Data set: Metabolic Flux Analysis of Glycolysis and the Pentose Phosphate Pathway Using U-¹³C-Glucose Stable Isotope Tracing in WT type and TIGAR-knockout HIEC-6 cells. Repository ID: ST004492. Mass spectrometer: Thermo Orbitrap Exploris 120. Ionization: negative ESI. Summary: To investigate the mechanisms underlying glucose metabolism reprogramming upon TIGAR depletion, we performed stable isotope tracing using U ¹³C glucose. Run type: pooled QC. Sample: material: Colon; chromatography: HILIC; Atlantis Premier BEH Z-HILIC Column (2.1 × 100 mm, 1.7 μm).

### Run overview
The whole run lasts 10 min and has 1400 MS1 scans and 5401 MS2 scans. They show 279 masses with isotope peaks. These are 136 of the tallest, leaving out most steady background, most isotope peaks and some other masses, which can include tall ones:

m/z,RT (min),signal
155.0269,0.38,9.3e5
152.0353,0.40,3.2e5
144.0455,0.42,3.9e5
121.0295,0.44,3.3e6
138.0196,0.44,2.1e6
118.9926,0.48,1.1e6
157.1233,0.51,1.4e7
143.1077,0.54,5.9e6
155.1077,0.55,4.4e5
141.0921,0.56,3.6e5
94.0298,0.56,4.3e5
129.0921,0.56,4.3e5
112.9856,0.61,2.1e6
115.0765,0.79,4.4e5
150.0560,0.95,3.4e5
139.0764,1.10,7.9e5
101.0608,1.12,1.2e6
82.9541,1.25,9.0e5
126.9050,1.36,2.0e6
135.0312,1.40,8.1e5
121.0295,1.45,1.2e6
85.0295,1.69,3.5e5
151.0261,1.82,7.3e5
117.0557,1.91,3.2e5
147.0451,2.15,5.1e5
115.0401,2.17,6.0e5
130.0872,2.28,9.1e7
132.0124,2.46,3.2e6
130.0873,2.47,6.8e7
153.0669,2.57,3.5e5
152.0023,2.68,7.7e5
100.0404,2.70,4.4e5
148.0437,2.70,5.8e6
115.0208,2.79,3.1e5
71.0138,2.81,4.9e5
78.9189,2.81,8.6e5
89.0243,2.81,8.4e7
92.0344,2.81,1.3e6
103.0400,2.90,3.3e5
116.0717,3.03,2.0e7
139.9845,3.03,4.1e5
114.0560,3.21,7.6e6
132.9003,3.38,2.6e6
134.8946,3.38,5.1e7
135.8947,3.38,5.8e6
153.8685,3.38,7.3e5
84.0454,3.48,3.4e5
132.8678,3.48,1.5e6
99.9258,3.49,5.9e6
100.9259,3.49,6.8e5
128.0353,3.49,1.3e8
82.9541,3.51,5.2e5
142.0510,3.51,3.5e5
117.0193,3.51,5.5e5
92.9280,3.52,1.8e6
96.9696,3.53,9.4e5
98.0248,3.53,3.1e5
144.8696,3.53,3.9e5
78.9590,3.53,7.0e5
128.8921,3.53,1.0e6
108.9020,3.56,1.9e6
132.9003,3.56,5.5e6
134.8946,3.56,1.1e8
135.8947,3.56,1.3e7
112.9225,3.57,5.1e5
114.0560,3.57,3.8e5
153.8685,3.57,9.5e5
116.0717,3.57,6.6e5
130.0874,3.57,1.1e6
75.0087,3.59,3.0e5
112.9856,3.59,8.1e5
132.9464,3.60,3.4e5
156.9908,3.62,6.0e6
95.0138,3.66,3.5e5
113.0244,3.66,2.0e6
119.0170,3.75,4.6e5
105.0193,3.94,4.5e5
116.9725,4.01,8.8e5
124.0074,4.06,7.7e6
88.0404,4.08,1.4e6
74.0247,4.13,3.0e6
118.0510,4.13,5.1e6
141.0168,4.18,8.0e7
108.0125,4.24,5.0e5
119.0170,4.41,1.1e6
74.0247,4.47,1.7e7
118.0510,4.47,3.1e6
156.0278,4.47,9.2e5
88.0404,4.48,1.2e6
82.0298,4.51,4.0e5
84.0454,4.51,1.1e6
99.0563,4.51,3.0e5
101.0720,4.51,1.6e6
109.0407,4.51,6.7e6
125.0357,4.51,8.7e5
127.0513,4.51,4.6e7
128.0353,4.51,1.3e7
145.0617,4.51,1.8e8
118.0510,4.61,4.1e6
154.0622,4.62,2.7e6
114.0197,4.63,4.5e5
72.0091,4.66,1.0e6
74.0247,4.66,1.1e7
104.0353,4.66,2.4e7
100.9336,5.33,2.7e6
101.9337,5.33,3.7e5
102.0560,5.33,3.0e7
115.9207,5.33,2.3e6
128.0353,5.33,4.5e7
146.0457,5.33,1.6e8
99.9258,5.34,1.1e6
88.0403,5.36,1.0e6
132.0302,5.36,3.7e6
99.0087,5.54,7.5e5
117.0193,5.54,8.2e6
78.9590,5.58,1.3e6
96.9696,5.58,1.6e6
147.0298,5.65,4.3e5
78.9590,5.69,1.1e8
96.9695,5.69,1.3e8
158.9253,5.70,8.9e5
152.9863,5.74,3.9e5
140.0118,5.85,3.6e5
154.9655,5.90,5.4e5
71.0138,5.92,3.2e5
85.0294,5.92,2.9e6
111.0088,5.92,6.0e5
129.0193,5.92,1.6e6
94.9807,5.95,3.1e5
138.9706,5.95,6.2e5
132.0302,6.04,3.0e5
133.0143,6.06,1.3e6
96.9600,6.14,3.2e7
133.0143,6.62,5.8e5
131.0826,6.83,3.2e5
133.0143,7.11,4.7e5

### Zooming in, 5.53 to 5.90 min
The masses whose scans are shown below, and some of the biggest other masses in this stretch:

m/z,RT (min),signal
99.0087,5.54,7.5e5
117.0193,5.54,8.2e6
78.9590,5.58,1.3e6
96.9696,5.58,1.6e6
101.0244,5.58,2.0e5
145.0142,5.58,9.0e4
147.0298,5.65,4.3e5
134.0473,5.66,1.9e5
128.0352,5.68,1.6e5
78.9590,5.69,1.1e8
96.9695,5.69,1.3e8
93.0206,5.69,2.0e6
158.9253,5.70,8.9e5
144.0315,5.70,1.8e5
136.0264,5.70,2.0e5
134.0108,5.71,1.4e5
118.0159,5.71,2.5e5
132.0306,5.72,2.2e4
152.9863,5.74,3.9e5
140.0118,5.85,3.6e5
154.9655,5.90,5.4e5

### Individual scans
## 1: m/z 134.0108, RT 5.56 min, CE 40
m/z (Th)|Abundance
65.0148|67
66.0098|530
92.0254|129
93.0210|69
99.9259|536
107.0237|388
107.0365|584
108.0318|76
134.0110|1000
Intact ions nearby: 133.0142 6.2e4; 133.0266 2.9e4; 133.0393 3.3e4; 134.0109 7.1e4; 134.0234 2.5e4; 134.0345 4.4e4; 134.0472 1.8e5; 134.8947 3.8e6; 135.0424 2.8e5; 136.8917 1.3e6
No annotation. The spectrum may be mixed.

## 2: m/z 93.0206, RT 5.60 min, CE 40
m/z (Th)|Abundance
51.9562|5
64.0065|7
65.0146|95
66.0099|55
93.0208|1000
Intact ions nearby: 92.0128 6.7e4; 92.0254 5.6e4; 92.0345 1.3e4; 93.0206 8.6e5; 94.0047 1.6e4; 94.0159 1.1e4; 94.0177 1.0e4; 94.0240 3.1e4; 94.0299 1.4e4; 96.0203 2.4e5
Ion C3HN4-, likely [M-H]- of C3H2N4; structure open.

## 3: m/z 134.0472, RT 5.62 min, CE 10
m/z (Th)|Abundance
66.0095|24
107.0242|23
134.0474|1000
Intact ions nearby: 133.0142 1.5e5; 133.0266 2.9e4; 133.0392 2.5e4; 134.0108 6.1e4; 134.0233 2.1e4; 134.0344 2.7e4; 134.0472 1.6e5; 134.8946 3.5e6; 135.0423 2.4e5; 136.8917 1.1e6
The ion is C5H4N5-. Confidence 1.00.

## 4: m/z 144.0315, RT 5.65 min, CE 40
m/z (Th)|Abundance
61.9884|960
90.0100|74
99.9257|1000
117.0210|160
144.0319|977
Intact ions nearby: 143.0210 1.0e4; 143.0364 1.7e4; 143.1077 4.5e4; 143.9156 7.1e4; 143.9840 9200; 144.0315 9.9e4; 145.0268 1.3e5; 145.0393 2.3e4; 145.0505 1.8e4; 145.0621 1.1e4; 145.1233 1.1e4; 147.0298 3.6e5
Best ion formula, uncertain: C6H2N5-. Some main peaks are unassigned, so the spectrum may be mixed.

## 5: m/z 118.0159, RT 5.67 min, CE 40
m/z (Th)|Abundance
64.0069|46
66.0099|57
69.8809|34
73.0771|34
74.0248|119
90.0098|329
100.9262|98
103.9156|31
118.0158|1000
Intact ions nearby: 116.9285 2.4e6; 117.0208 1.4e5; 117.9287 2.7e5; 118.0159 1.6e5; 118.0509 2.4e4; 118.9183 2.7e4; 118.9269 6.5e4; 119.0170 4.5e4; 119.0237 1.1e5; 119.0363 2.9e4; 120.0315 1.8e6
Small ions: 74.0248 C2H4NO2-. The spectrum may be mixed.

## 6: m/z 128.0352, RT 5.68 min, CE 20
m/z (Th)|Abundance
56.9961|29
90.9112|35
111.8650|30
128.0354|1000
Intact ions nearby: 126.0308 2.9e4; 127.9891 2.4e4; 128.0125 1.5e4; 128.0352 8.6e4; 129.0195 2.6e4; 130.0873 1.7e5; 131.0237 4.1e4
The ion is C5H6NO3-.

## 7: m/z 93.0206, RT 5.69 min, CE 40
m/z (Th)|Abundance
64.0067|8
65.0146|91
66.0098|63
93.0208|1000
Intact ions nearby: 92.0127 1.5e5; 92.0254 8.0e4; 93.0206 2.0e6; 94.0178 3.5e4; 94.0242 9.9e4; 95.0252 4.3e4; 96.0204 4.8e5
Ion C3HN4-, likely [M-H]- of C3H2N4; structure open.

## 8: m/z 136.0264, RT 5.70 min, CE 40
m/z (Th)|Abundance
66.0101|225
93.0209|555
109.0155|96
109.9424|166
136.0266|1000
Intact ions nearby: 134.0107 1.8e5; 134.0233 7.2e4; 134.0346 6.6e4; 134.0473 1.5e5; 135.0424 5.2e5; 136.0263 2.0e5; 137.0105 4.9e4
Ion C4H2N5O-, likely [M-H]- of C4H3N5O; structure open. Confidence 0.99.

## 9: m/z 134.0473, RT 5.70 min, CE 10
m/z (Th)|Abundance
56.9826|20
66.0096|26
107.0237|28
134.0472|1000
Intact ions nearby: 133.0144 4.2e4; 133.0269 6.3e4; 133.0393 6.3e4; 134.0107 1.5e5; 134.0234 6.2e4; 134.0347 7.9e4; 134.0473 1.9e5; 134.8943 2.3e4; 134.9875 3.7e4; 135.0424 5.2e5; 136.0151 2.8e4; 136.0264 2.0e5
The ion is C5H4N5-. Confidence 0.99.

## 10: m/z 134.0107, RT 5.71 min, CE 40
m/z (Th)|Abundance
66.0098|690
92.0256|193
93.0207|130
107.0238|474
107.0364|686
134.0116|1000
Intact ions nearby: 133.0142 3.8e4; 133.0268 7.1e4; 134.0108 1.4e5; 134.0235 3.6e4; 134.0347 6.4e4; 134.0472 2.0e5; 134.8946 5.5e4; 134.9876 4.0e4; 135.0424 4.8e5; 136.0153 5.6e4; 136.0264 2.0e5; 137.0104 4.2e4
Not annotated. The spectrum may be mixed.

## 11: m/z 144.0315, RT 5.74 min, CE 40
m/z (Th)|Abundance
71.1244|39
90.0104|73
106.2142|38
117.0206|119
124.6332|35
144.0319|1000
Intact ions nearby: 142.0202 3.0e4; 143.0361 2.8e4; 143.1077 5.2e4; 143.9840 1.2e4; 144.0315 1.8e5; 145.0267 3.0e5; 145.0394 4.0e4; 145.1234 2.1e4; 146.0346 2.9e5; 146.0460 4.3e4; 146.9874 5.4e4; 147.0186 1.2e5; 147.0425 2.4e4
The ion is C6H2N5-. Confidence 1.00.
Fragment ions:
  90.0104: C4N3- (loss of C2H2N2)
  144.0319: precursor

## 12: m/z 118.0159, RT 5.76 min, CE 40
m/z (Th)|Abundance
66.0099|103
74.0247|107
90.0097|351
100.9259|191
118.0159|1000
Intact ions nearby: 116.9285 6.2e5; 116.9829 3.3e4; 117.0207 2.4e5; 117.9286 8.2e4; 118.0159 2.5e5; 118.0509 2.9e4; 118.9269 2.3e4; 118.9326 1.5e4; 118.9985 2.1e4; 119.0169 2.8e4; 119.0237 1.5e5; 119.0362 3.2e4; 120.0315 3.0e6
The ion is C4N5-.

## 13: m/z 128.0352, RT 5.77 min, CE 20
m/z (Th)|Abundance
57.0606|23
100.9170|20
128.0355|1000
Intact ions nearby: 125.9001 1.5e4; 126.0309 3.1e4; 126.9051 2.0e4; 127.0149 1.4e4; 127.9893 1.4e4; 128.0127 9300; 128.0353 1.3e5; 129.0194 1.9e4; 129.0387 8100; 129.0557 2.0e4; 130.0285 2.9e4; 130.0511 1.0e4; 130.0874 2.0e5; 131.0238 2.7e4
The ion is C5H6NO3-. This scan alone may not settle the call.

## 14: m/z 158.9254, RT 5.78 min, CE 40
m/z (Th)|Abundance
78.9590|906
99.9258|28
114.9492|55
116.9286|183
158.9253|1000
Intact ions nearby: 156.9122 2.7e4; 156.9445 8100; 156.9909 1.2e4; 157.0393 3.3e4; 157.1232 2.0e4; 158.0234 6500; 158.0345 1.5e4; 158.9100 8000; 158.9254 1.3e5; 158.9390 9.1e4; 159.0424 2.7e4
Likely inorganic or metal-containing ion. Confidence 0.80. The spectrum may be mixed.

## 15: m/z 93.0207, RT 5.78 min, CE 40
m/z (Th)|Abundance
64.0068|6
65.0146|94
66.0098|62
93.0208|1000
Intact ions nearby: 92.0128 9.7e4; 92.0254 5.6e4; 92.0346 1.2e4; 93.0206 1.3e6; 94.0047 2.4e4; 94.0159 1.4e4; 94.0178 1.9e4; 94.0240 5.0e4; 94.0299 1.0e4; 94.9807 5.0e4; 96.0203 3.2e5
Ion C3HN4-, likely [M-H]- of C3H2N4; structure open.

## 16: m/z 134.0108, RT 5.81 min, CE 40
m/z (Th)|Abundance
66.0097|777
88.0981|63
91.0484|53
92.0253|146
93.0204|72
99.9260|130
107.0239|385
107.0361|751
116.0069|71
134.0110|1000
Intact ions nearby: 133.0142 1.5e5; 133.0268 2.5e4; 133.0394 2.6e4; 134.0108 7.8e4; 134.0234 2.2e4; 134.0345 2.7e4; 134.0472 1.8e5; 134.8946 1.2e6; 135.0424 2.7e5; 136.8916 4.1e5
Unassigned. The spectrum may be mixed.

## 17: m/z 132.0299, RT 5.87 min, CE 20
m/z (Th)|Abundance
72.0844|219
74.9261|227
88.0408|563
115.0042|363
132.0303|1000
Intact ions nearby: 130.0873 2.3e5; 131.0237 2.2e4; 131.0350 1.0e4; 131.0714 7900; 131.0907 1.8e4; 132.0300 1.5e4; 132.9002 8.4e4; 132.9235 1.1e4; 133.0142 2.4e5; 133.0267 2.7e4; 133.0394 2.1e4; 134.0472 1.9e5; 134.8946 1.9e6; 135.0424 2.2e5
The ion is C4H6NO4-. Confidence 0.97.
Fragment ions:
  88.0408: C3H6NO2- (loss of CO2)
  115.0042: C4H3O4- (loss of NH3)
  132.0303: precursor

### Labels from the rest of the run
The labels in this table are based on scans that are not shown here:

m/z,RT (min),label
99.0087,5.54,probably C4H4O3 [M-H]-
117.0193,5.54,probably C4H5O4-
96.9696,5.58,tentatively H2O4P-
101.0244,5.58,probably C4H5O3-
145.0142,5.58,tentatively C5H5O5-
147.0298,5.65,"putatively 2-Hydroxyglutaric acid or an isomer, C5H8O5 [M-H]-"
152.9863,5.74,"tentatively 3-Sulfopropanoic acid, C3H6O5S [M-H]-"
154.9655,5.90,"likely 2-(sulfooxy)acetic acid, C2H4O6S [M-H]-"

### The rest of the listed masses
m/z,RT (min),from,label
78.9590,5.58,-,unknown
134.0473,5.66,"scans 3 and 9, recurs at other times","C5H4N5- (perhaps background, or a peak's tail)"
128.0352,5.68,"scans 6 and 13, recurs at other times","probably C5H6NO3- (perhaps background, or a peak's tail)"
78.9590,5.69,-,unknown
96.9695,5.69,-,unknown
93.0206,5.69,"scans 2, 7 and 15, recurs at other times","probably C3H2N4 [M-H]- (perhaps background, or a peak's tail)"
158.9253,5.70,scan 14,probably an inorganic or metal-containing ion
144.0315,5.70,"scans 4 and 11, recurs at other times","tentatively C6H2N5- (the spectrum may be mixed) (perhaps background, or a peak's tail)"
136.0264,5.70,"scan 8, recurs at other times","probably C4H3N5O [M-H]- (perhaps background, or a peak's tail)"
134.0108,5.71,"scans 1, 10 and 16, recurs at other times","unknown (perhaps background, or a peak's tail)"
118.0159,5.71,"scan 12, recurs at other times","probably C4N5- (perhaps background, or a peak's tail)"
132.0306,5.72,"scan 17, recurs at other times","C4H6NO4- (perhaps background, or a peak's tail)"
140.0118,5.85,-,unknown